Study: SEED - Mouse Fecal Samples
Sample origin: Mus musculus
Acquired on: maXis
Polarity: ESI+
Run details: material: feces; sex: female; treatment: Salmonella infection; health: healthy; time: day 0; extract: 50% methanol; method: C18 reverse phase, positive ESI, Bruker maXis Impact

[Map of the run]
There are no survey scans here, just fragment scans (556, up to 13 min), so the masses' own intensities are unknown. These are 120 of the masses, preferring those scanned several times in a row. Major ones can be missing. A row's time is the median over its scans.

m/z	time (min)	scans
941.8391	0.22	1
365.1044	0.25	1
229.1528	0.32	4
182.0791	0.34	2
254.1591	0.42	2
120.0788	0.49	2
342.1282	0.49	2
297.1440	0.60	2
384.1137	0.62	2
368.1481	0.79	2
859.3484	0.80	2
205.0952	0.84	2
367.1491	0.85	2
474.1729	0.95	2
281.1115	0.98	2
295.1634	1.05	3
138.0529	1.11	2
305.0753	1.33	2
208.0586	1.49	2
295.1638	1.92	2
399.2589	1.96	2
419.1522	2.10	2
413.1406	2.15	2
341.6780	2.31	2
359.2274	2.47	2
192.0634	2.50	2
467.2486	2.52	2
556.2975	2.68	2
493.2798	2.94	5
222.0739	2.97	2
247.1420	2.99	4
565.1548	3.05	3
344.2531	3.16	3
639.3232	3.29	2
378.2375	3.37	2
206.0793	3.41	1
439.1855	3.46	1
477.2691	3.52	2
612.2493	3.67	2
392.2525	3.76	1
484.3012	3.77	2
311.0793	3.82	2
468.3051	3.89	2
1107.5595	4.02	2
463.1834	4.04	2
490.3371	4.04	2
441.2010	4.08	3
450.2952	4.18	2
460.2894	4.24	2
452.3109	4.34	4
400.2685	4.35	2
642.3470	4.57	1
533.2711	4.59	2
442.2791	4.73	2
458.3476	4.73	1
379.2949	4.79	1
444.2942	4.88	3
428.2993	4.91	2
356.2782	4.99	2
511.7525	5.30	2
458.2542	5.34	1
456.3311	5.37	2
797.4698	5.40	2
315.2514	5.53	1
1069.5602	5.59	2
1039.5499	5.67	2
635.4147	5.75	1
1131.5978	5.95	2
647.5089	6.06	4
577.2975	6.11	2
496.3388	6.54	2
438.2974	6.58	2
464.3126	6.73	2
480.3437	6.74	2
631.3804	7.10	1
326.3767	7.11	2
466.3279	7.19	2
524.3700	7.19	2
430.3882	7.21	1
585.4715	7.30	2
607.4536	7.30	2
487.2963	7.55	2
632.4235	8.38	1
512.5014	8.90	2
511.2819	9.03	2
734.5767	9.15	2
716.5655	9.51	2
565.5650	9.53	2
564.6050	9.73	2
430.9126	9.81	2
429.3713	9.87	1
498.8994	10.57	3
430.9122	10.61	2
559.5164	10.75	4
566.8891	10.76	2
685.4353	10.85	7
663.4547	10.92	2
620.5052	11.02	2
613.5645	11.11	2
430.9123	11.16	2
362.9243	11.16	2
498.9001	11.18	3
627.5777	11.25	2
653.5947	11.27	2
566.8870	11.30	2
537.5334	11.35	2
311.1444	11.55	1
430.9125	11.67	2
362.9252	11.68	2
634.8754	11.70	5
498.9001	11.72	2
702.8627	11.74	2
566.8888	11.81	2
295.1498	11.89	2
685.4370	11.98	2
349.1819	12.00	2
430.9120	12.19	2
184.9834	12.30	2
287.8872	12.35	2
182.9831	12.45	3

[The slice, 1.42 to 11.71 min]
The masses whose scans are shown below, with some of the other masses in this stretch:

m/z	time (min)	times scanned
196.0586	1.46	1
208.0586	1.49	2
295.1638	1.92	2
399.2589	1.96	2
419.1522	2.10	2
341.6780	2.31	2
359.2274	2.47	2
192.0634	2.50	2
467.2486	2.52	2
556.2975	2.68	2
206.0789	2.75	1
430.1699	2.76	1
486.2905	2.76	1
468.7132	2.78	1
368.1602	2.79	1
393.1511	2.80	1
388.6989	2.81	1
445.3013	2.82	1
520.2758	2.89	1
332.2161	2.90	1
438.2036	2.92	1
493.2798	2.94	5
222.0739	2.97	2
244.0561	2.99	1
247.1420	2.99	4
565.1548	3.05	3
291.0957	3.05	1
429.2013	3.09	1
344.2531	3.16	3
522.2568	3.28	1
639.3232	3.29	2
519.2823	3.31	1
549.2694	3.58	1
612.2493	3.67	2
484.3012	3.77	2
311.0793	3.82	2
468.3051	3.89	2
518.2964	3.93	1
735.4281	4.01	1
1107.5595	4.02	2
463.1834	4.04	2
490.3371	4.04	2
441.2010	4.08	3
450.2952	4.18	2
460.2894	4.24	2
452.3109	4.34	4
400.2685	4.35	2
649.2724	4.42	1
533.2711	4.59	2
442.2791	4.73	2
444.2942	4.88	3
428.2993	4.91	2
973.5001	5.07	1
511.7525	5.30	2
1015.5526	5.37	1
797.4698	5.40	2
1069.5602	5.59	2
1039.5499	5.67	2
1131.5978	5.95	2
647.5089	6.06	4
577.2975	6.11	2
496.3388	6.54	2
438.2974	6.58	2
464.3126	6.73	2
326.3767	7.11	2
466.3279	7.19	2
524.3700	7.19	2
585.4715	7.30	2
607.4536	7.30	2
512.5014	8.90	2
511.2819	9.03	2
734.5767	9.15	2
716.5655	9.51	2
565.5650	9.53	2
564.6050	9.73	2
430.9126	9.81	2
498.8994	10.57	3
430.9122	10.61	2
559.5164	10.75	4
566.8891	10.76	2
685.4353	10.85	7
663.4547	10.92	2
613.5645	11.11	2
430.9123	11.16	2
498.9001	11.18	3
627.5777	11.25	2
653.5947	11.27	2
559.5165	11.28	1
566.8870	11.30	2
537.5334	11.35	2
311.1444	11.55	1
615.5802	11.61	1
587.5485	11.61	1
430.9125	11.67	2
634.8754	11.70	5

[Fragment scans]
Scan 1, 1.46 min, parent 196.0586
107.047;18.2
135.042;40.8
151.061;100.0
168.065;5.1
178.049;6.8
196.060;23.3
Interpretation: Ion C9H10NO4+, likely [M+H]+ of C9H9NO4; structure open. (p = 0.83).
Fragment ions:
- 107.047: C7H7O+
- 135.042: C8H7O2+
- 168.065: C8H10NO3+
- 178.049: C9H8NO3+
- 196.060: C9H10NO4+ precursor

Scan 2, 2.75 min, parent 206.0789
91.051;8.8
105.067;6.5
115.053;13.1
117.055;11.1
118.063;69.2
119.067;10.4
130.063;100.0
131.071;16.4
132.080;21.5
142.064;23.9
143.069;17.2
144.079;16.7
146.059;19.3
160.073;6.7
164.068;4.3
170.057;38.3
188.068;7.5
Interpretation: [M+H]+ of C11H11NO3, probably Indolelactic acid, O=C(O)C(O)Cc1c[nH]c2ccccc12. (p = 0.90). Class: Indoles and derivatives.
Fragment ions:
- 115.053: C9H7+
- 118.063: C8H8N+ (piece *c1c[nH]c2ccccc12)
- 130.063: C9H8N+ indolylmethyl (quinolinium)
- 132.080: C9H10N+ (piece *Cc1c[nH]c2ccccc12)
- 142.064: C10H8N+
- 144.079: C10H10N+
- 146.059: C9H8NO+
- 160.073: C10H10NO+
- 164.068: C9H10NO2+
- 170.057: C11H8NO+
- 188.068: C11H10NO2+
Candidates for C11H11NO3 [M+H]+, with the chance of each:
- 90% Indolelactic acid, O=C(O)C(O)Cc1c[nH]c2ccccc12
- 10% not listed

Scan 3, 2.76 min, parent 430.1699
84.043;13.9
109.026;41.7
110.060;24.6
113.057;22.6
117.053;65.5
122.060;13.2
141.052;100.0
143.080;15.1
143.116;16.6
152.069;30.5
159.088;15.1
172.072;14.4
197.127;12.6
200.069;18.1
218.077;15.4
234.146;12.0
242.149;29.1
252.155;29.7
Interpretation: Ion C19H28NO10+, likely [M+H]+ of C19H27NO10; structure open. (p = 0.86).
Fragment ions:
- 84.043: C4H6NO+
- 109.026: C6H5O2+
- 110.060: C6H8NO+
- 113.057: C6H9O2+
- 117.053: C5H9O3+
- 122.060: C7H8NO+
- 141.052: C7H9O3+
- 152.069: C8H10NO2+
- 172.072: C11H10NO+
- 200.069: C12H10NO2+
- 218.077: C12H12NO3+
- 234.146: C14H20NO2+

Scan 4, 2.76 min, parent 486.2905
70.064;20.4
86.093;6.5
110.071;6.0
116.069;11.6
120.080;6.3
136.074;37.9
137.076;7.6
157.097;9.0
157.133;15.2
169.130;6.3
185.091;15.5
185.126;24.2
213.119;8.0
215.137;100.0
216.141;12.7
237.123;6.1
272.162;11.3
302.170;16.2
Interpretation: Ion C22H40N5O7+, likely [M+H]+ of C22H39N5O7; structure open. (p = 0.83). Class: Polypeptides.
Fragment ions:
- 70.064: C4H8N+
- 116.069: C5H10NO2+
- 120.080: C8H10N+
- 136.074: C8H10NO+
- 157.097: C7H13N2O2+
- 157.133: C8H17N2O+
- 185.091: C8H13N2O3+
- 185.126: C9H17N2O2+
- 213.119: C5H17N4O5+
- 215.137: C10H19N2O3+
- 302.170: C13H24N3O5+

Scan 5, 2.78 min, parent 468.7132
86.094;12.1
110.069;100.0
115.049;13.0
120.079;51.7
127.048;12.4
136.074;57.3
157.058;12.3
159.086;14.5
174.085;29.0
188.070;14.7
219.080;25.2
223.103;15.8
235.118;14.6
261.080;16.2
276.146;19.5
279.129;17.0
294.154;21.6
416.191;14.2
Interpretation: Unknown.

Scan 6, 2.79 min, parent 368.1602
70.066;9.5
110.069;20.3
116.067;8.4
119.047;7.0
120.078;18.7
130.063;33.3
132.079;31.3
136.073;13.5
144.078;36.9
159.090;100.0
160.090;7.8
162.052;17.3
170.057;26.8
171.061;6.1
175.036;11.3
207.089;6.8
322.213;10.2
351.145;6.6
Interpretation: Tentatively Tryptophyltyrosine, NC(Cc1c[nH]c2ccccc12)C(=O)NC(Cc1ccc(O)cc1)C(=O)O or a related isomer (C20H21N3O4, [M+H]+). (p = 0.68). Class: Carboxylic acids and derivatives.
Fragment ions:
- 70.066: C4H8N+
- 110.069: C5H8N3+
- 119.047: C8H7O+
- 120.078: C8H10N+
- 130.063: C9H8N+
- 132.079: C9H10N+
- 136.073: C8H10NO+
- 144.078: C10H10N+
- 159.090: C10H11N2+
- 162.052: C9H8NO2+
- 170.057: C11H8NO+
- 207.089: C14H11N2+

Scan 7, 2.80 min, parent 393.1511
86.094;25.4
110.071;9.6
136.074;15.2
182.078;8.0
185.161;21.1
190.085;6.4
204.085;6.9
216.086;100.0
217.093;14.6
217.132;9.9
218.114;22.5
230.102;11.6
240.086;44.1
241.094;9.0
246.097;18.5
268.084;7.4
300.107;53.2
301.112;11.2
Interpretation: Tentatively COC(=O)NC(C(=O)OC)C(O)Cc1c(C)nc2n(C)c3nc[nH]c3c(=O)n12 (C16H20N6O6, [M+H]+). (p = 0.51).
Fragment ions:
- 86.094: C5H12N+
- 110.071: C5H8N3+
- 136.074: C8H10NO+
- 190.085: C11H12NO2+
- 217.132: C13H17N2O+
- 241.094: C14H13N2O2+
- 300.107: C14H14N5O3+
Candidates for C16H20N6O6 [M+H]+, with the chance of each:
- 51% COC(=O)NC(C(=O)OC)C(O)Cc1c(C)nc2n(C)c3nc[nH]c3c(=O)n12
- 49% not listed

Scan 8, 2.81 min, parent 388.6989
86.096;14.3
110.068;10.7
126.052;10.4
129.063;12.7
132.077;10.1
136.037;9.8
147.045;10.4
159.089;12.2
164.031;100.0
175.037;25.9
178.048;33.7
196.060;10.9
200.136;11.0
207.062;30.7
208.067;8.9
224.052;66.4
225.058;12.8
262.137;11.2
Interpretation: Small ions: 86.096 C5H12N+.

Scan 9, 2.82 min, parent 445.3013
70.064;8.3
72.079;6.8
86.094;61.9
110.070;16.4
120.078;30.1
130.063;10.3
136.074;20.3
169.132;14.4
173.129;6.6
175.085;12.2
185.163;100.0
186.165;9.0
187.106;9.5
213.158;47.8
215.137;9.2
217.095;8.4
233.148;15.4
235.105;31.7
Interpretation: Ion C21H41N4O6+, likely [M+H]+ of C21H40N4O6; structure open. This scan alone may not settle the call. (p = 0.91).
Fragment ions:
- 70.064: C4H8N+
- 72.079: C4H10N+
- 86.094: C5H12N+
- 110.070: C5H8N3+
- 120.078: C8H10N+
- 130.063: C9H8N+
- 136.074: C8H10NO+
- 169.132: C9H17N2O+
- 175.085: C10H11N2O+
- 185.163: C10H21N2O+
- 187.106: C8H15N2O3+
- 213.158: C11H21N2O2+
- 215.137: C10H19N2O3+
- 217.095: C12H13N2O2+
- 233.148: C10H21N2O4+
- 235.105: C12H15N2O3+

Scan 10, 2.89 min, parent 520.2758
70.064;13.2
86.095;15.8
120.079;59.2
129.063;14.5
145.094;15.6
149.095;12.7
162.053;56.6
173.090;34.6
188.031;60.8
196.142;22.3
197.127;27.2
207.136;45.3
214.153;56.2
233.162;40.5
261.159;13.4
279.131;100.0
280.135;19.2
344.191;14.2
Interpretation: Small ions: 145.094 C6H13N2O2+, 86.095 C5H12N+, 70.064 C4H8N+. Commonly read as 86.095 (leucine or isoleucine immonium), though other structures fit.

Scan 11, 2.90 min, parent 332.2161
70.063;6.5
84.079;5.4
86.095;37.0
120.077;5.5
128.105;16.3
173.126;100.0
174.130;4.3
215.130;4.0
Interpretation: Ion C15H30N3O5+, likely [M+H]+ of C15H29N3O5; structure open. (p = 0.95). Class: Carboxylic acids and derivatives.
Fragment ions:
- 70.063: C4H8N+
- 84.079: C5H10N+
- 86.095: C5H12N+
- 128.105: C7H14NO+
- 173.126: C8H17N2O2+
Candidates for C15H29N3O5 [M+H]+, with the chance of each:
- 16% Ser-Ile-Ile, CCC(C)C(NC(=O)C(NC(=O)C(N)CO)C(C)CC)C(=O)O
- 10% Ser-Ile-Leu, CCC(C)C(NC(=O)C(N)CO)C(=O)NC(CC(C)C)C(=O)O
- 4% Ser-Leu-Leu, CC(C)CC(NC(=O)C(CC(C)C)NC(=O)C(N)CO)C(=O)O
- 4% Ser-Leu-Ile, CCC(C)C(NC(=O)C(CC(C)C)NC(=O)C(N)CO)C(=O)O
- 66% not listed

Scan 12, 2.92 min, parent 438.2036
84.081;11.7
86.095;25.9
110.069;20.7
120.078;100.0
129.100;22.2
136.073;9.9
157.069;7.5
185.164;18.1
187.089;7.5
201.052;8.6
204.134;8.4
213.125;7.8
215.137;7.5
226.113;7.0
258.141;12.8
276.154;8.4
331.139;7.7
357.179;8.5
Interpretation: Tentative formulas, best first: C21H32N3O5S+, score 0.10. Mass differences fit C6H12O6 to 258.141. Small ions: 86.095 C5H12N+, 84.081 C5H10N+. Commonly read as 86.095 (leucine or isoleucine immonium), though other structures fit.

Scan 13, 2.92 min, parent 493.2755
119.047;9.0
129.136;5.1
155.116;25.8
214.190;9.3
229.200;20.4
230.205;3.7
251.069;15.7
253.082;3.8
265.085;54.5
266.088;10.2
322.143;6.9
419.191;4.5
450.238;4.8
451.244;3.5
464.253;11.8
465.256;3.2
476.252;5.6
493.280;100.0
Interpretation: Tentatively O=C1C2c3cc(ccc3OC2c2ccc(O)cc2)C2CC(O)=NCCCN1CCCCNCCCN2 or a related isomer (C28H36N4O4, [M+H]+). (p = 0.51).
Fragment ions:
- 119.047: C8H7O+
- 129.136: C7H17N2+
- 155.116: C8H15N2O+
- 214.190: C11H24N3O+
- 229.200: C11H25N4O+
- 251.069: C16H11O3+
- 253.082: C16H13O3+
- 265.085: C17H13O3+
- 322.143: C20H20NO3+
- 419.191: C25H27N2O4+
- 450.238: C26H32N3O4+
- 464.253: C27H34N3O4+
- 476.252: C28H34N3O4+
- 493.280: C28H37N4O4+ precursor
Candidates for C28H36N4O4 [M+H]+, with the chance of each:
- 35% O=C1C2c3cc(ccc3OC2c2ccc(O)cc2)C2CC(O)=NCCCN1CCCCNCCCN2
- 12% O=C1CC2NCCCNCCCCN(CCCN1)C(=O)C=Cc1ccc(O)c(c1)Oc1ccc2cc1
- 11% O=C1CC2NCCCNCCCCN(CCCN1)C(=O)C1c3c(cccc32)OC1c1ccc(O)cc1
- 6% O=C1CC2NCCCCNCCCN(CCCN1)C(=O)C1c3cc2ccc3OC1c1ccc(O)cc1
- 36% not listed

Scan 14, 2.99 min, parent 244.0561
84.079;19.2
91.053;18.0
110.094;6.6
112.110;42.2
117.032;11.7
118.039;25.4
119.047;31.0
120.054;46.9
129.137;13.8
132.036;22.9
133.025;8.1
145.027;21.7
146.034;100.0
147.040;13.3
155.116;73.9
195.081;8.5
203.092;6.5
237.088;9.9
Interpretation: Ion formula C11H11NNaO4+; adduct and structure open. Another ion of the same compound would help confirm this.

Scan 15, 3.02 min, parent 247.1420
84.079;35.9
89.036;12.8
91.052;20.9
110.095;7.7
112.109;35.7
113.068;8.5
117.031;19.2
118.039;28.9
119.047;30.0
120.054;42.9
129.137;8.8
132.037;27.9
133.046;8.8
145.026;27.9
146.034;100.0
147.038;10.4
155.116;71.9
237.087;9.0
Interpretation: Tentative formulas, best first: C14H19N2O2+, score 0.35. Small ions: 129.137 C7H17N2+, 112.109 C7H14N+, 84.079 C5H10N+. Commonly read as 84.079 (lysine or pipecolate immonium), though other structures fit.

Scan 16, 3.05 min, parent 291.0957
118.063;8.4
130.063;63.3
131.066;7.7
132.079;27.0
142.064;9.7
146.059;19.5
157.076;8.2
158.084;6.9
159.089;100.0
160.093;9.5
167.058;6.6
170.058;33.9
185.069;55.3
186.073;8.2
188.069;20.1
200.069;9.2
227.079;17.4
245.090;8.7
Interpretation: Tentatively Malonyltryptophan, O=C(O)CC(=O)NC(Cc1c[nH]c2ccccc12)C(=O)O (C14H14N2O5, [M+H]+). (p = 0.66). Class: Carboxylic acids and derivatives.
Fragment ions:
- 118.063: C8H8N+
- 130.063: C9H8N+
- 132.079: C9H10N+
- 142.064: C10H8N+
- 146.059: C9H8NO+
- 157.076: C10H9N2+
- 159.089: C10H11N2+
- 167.058: C11H7N2+
- 170.058: C11H8NO+
- 185.069: C11H9N2O+
- 188.069: C11H10NO2+
- 200.069: C12H10NO2+
- 227.079: C13H11N2O2+
- 245.090: C13H13N2O3+
Candidates for C14H14N2O5 [M+H]+, with the chance of each:
- 66% Malonyltryptophan, O=C(O)CC(=O)NC(Cc1c[nH]c2ccccc12)C(=O)O
- 34% not listed

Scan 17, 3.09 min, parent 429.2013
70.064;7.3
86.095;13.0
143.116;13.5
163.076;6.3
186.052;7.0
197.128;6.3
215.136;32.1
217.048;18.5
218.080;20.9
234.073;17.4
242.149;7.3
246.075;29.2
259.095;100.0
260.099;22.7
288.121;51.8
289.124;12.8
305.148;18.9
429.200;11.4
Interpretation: Tentative composition C23H29N2O6+. This scan alone may not settle the call. (p = 0.75).
Fragment ions:
- 70.064: C4H8N+
- 86.095: C5H12N+
- 143.116: C7H15N2O+
- 186.052: C11H8NO2+
- 197.128: C10H17N2O2+
- 215.136: C10H19N2O3+
- 217.048: C12H9O4+
- 218.080: C12H12NO3+
- 234.073: C12H12NO4+
- 246.075: C13H12NO4+
- 259.095: C15H15O4+
- 288.121: C16H18NO4+
- 429.200: C23H29N2O6+ precursor

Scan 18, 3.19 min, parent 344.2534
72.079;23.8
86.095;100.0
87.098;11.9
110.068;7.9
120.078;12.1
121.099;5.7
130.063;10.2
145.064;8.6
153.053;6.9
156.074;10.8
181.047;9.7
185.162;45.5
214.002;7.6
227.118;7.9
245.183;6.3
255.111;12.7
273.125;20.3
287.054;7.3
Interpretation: Ion C17H34N3O4+, likely [M+H]+ of C17H33N3O4; structure open. (p = 0.75).
Fragment ions:
- 72.079: C4H10N+
- 86.095: C5H12N+
- 120.078: C8H10N+
- 121.099: C9H13+
- 130.063: C9H8N+
- 145.064: C10H9O+
- 153.053: C8H9O3+
- 156.074: C6H10N3O2+
- 181.047: C9H9O4+
- 185.162: C10H21N2O+
- 245.183: C12H25N2O3+
Candidates for C17H33N3O4 [M+H]+, with the chance of each:
- 20% Leu-Val-Ile, CCC(C)C(NC(=O)C(NC(=O)C(N)CC(C)C)C(C)C)C(=O)O
- 7% Ile-Val-Leu, CCC(C)C(N)C(=O)NC(C(=O)NC(CC(C)C)C(=O)O)C(C)C
- 6% Val-Ile-Ile, CCC(C)C(NC(=O)C(NC(=O)C(N)C(C)C)C(C)CC)C(=O)O
- 67% not listed

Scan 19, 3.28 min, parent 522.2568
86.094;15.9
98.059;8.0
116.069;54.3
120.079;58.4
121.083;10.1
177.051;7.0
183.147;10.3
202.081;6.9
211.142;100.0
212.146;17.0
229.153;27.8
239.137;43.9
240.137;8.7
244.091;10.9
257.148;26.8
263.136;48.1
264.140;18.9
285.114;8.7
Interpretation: Small ions: 116.069 C5H10NO2+.

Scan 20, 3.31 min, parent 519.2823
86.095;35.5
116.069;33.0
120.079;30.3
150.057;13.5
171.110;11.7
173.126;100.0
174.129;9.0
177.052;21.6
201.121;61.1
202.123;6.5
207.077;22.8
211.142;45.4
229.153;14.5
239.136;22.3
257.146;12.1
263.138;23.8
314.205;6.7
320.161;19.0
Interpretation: Ion C26H39N4O7+, likely [M+H]+ of C26H38N4O7; structure open. This scan alone may not settle the call. (p = 0.80).
Fragment ions:
- 86.095: C5H12N+
- 116.069: C5H10NO2+
- 120.079: C8H10N+
- 171.110: C8H15N2O2+
- 173.126: C8H17N2O2+
- 177.052: C10H9O3+
- 201.121: C9H17N2O3+
- 207.077: C15H11O+
- 211.142: C11H19N2O2+
- 229.153: C11H21N2O3+
- 239.136: C12H19N2O3+
- 257.146: C12H21N2O4+

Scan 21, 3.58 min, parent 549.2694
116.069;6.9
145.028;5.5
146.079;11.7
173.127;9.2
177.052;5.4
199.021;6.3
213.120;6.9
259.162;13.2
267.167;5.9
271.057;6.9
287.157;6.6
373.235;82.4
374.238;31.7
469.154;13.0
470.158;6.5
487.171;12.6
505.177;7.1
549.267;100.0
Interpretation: Ion C27H42NaO10+, likely [M+Na]+ of C27H42O10; structure open. (p = 0.90). Class: Steroids and steroid derivatives. This scan alone may not settle the call.
Fragment ions:
- 145.028: C9H5O2+
- 259.162: C15H24NaO2+
- 267.167: C17H24NaO+
- 287.157: C16H24NaO3+
- 549.267: C27H42NaO10+ precursor

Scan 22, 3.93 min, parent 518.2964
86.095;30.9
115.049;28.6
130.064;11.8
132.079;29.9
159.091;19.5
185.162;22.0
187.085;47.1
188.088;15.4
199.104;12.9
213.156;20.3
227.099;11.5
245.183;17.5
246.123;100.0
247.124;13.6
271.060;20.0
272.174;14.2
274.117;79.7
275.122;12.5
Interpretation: Ion C26H40N5O6+, likely [M+H]+ of C26H39N5O6; structure open. (p = 0.93). Class: Polypeptides. This scan alone may not settle the call.
Fragment ions:
- 86.095: C5H12N+
- 115.049: C4H7N2O2+
- 130.064: C9H8N+
- 132.079: C9H10N+
- 159.091: C10H11N2+
- 185.162: C10H21N2O+
- 187.085: C11H11N2O+
- 245.183: C12H25N2O3+
- 246.123: C13H16N3O2+
- 272.174: C16H22N3O+
- 274.117: C14H16N3O3+

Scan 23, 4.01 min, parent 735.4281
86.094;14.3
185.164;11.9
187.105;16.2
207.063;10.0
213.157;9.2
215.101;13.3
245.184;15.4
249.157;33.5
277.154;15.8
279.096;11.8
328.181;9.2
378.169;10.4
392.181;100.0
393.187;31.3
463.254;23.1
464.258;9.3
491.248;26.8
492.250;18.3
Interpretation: Tentative composition C36H59N6O10+. Another ion of the same compound would help confirm this. (p = 0.73).
Fragment ions:
- 86.094: C5H12N+
- 185.164: C10H21N2O+
- 187.105: C8H15N2O3+
- 213.157: C11H21N2O2+
- 245.184: C12H25N2O3+
- 249.157: C14H21N2O2+
- 491.248: C24H35N4O7+

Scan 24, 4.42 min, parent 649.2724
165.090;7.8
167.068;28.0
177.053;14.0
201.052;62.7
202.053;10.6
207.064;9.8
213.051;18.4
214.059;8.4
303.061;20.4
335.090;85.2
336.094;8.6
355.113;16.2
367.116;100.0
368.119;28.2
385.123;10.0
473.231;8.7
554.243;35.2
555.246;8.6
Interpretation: Ion C35H41N2O10+, likely [M+H]+ of C35H40N2O10; structure open. (p = 0.83).
Fragment ions:
- 165.090: C10H13O2+
- 167.068: C9H11O3+
- 177.053: C10H9O3+
- 201.052: C12H9O3+
- 207.064: C11H11O4+
- 213.051: C13H9O3+
- 335.090: C20H15O5+
- 367.116: C21H19O6+
- 554.243: C34H36NO6+
Candidates for C35H40N2O10 [M+H]+, with the chance of each:
- 10% COc1cc(C=CC(=O)NCCCCNC(=O)C=Cc2cc(OC)c3c(c2)C(CO)C(c2cc(OC)c(O)c(OC)c2)O3)ccc1O (in silico)
- 90% not listed

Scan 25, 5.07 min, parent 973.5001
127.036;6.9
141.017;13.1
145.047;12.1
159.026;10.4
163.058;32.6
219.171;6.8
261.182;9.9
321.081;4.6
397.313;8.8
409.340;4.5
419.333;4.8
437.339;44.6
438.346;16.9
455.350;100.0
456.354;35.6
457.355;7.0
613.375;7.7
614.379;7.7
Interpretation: Tentatively CC1(C)CCC2(C(=O)OC3OC(CO)C(O)C(O)C3O)CCC3(C)C(=CCC4C5(C)CCC(OC6OC(C(=O)O)C(O)C(O)C6OC6OC(CO)C(O)C(O)C6O)C(C)(CO)C5CCC43C)C2C1 or a related isomer (C48H76O20, [M+H]+). (p = 0.51).
Fragment ions:
- 127.036: C6H7O3+
- 141.017: C6H5O4+
- 145.047: C6H9O4+
- 159.026: C6H7O5+
- 163.058: C6H11O5+
- 219.171: C15H23O+
- 261.182: C17H25O2+
- 321.081: C12H17O10+
- 409.340: C29H45O+
- 419.333: C23H47O6+
- 455.350: C30H47O3+
- 613.375: C29H57O13+

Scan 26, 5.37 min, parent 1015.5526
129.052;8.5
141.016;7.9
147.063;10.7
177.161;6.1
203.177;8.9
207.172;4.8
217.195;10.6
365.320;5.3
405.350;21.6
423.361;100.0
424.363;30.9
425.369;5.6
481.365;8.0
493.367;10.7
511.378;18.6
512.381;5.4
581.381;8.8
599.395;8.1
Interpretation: Ion C51H83O20+, likely [M+H]+ of C51H82O20; structure open. (p = 0.89).
Fragment ions:
- 129.052: C6H9O3+
- 141.016: C6H5O4+
- 147.063: C6H11O4+
- 177.161: C13H21+
- 203.177: C15H23+
- 207.172: C14H23O+
- 217.195: C16H25+
- 365.320: C27H41+
- 423.361: C30H47O+
- 599.395: C29H59O12+

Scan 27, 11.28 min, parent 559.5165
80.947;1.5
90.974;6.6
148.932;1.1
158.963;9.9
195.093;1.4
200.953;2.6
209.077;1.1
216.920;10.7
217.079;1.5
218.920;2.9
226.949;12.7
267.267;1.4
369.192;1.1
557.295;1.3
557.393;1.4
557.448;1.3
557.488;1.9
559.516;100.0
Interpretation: Ion formula C34H68N2NaO2+; adduct and structure open. Another ion of the same compound would help confirm this.

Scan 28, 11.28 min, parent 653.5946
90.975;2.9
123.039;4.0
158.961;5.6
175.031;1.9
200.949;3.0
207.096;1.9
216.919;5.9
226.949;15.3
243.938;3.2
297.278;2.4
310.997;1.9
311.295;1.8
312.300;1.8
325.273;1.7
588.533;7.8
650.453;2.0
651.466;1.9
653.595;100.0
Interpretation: Reads as inorganic or metal-containing ion. (p = 0.80)

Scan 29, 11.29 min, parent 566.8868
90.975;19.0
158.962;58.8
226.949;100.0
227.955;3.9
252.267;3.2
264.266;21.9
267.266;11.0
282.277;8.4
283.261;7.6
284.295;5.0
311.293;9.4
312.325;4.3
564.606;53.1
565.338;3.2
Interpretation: Reads as salt cluster ion. (p = 0.80)

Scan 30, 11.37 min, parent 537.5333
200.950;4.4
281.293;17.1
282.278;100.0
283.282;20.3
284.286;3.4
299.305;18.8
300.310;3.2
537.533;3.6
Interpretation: Tentatively N-[2-(hexadecanoylamino)ethyl]hexadecanamide, CCCCCCCCCCCCCCCC(=O)NCCNC(=O)CCCCCCCCCCCCCCC or a related isomer (C34H68N2O2, [M+H]+). (p = 0.68). Class: Fatty Acyls.
Fragment ions:
- 281.293: C18H37N2+
- 282.278: C18H36NO+
- 299.305: C18H39N2O+
- 537.533: C34H69N2O2+ precursor

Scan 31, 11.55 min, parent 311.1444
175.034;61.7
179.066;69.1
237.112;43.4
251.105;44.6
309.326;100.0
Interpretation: Tentative composition C14H24NaO6+. This scan alone may not settle the call. Some main peaks are unassigned, so the spectrum may be mixed.

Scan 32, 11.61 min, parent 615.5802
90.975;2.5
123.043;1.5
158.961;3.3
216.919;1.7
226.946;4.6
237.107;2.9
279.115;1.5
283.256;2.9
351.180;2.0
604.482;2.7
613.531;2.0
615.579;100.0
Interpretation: Reads as inorganic or metal-containing ion. This scan alone may not settle the call. (p = 0.78)

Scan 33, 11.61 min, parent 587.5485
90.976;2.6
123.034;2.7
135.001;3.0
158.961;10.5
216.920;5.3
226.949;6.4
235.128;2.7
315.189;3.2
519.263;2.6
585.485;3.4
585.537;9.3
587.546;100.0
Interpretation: Reads as inorganic or metal-containing ion. This scan alone may not settle the call. (p = 0.78)

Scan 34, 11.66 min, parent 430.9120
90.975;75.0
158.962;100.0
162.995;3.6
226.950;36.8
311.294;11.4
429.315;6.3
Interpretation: Reads as salt cluster ion. (p = 0.80)

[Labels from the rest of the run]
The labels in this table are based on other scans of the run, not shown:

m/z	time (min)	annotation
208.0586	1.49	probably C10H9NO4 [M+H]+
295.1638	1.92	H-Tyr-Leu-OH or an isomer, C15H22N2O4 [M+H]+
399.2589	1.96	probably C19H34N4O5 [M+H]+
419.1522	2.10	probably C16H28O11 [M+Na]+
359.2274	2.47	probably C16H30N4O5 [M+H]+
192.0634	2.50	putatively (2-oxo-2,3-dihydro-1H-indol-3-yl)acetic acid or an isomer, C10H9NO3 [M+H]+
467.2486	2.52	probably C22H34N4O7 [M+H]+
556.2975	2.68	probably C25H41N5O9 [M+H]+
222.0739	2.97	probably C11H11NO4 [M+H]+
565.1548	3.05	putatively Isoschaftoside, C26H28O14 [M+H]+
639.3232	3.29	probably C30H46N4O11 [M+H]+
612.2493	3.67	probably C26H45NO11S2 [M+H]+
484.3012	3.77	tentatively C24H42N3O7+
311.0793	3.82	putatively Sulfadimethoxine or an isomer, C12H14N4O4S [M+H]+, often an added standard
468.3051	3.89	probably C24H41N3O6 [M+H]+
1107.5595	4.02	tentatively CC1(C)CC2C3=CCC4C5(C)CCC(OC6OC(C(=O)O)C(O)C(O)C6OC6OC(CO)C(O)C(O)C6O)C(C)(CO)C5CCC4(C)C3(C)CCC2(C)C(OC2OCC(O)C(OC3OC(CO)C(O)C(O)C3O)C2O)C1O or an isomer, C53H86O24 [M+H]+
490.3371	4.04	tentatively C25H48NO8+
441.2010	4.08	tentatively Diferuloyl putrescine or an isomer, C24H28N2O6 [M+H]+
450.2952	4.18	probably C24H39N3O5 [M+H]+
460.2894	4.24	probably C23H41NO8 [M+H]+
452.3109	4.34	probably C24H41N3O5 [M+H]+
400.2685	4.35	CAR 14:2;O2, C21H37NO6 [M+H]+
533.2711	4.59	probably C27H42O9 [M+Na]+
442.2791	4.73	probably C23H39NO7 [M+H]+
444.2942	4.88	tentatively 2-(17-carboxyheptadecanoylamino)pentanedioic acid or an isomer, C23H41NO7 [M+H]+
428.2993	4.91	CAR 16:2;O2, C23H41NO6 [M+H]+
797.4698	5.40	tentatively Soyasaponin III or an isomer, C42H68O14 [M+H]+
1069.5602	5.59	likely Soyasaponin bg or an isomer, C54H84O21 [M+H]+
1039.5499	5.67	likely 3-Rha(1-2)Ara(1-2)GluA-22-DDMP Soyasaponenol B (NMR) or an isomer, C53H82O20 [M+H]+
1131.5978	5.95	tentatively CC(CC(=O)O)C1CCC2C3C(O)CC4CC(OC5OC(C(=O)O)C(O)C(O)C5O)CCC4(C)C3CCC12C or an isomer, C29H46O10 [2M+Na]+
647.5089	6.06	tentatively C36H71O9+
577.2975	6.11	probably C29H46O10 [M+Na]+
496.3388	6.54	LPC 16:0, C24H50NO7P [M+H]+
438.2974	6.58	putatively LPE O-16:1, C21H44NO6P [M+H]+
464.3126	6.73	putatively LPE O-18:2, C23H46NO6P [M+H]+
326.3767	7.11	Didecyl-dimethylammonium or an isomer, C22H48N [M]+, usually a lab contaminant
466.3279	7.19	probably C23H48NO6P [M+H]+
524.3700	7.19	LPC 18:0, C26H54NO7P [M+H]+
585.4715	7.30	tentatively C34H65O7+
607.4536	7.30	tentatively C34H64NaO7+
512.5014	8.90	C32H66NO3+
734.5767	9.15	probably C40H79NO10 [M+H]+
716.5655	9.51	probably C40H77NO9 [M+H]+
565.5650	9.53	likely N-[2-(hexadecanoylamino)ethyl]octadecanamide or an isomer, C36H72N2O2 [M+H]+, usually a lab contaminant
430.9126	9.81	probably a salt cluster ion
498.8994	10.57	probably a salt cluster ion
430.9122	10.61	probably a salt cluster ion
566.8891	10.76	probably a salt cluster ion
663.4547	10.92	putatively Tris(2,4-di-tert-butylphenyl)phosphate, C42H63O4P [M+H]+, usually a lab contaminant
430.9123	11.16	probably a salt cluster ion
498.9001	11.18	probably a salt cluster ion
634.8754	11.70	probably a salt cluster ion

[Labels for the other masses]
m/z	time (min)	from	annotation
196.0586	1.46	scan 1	probably C9H9NO4 [M+H]+
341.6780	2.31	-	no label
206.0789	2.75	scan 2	likely Indolelactic acid, C11H11NO3 [M+H]+
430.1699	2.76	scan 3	probably C19H27NO10 [M+H]+
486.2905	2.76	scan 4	probably C22H39N5O7 [M+H]+
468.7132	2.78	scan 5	no label
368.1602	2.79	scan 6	tentatively Tryptophyltyrosine or an isomer, C20H21N3O4 [M+H]+
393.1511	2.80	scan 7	tentatively COC(=O)NC(C(=O)OC)C(O)Cc1c(C)nc2n(C)c3nc[nH]c3c(=O)n12, C16H20N6O6 [M+H]+
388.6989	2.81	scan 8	no label
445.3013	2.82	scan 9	probably C21H40N4O6 [M+H]+
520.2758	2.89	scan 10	no label
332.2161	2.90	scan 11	probably C15H29N3O5 [M+H]+
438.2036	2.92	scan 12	no label
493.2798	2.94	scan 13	tentatively O=C1C2c3cc(ccc3OC2c2ccc(O)cc2)C2CC(O)=NCCCN1CCCCNCCCN2 or an isomer, C28H36N4O4 [M+H]+
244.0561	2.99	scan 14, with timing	probably [M+Na]+ of the molecule that gives 222.0739 (C11H11NO4)
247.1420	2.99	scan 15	no label
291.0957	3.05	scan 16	tentatively Malonyltryptophan, C14H14N2O5 [M+H]+
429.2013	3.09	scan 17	tentatively C23H29N2O6+
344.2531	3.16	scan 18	probably C17H33N3O4 [M+H]+
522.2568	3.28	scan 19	no label
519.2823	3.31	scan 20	probably C26H38N4O7 [M+H]+
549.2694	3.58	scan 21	probably C27H42O10 [M+Na]+
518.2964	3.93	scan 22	probably C26H39N5O6 [M+H]+
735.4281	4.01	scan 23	tentatively C36H59N6O10+
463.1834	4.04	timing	probably [M+Na]+ of the molecule that gives 441.2010 (tentatively Diferuloyl putrescine or an isomer)
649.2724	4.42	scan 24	probably C35H40N2O10 [M+H]+
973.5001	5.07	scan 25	tentatively CC1(C)CCC2(C(=O)OC3OC(CO)C(O)C(O)C3O)CCC3(C)C(=CCC4C5(C)CCC(OC6OC(C(=O)O)C(O)C(O)C6OC6OC(CO)C(O)C(O)C6O)C(C)(CO)C5CCC43C)C2C1 or an isomer, C48H76O20 [M+H]+
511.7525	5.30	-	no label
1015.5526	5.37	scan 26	probably C51H82O20 [M+H]+
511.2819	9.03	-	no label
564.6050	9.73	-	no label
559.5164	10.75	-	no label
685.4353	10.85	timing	probably [M+Na]+ of the molecule that gives 663.4547 (putatively Tris(2,4-di-tert-butylphenyl)phosphate), usually a lab contaminant
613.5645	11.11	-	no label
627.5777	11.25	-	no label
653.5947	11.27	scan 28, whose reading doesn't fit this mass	no label
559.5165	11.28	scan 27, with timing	probably [M+Na]+ of the molecule that gives 537.5334 (tentatively N-[2-(hexadecanoylamino)ethyl]hexadecanamide or an isomer), usually a lab contaminant
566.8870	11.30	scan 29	probably a salt cluster ion
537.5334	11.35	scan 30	tentatively N-[2-(hexadecanoylamino)ethyl]hexadecanamide or an isomer, C34H68N2O2 [M+H]+, usually a lab contaminant
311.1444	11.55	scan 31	tentatively C14H24NaO6+ (the spectrum may be mixed)
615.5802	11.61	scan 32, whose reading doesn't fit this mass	no label
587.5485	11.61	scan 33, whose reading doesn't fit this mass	no label
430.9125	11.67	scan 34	probably a salt cluster ion

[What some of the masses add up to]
- At 2.97 min, 2 masses probably come from one molecule, C11H11NO4: 222.0739 [M+H]+ and 244.0561 [M+Na]+.
- At 4.08 min, 2 masses probably come from one molecule, tentatively Diferuloyl putrescine or an isomer (C24H28N2O6): 441.2010 [M+H]+ and 463.1834 [M+Na]+.
- At 10.92 min, 2 masses probably come from one molecule, putatively Tris(2,4-di-tert-butylphenyl)phosphate (C42H63O4P), usually a lab contaminant: 663.4547 [M+H]+ and 685.4353 [M+Na]+.
- At 11.35 min, 2 masses probably come from one molecule, tentatively N-[2-(hexadecanoylamino)ethyl]hexadecanamide or an isomer (C34H68N2O2), usually a lab contaminant: 537.5334 [M+H]+ and 559.5165 [M+Na]+.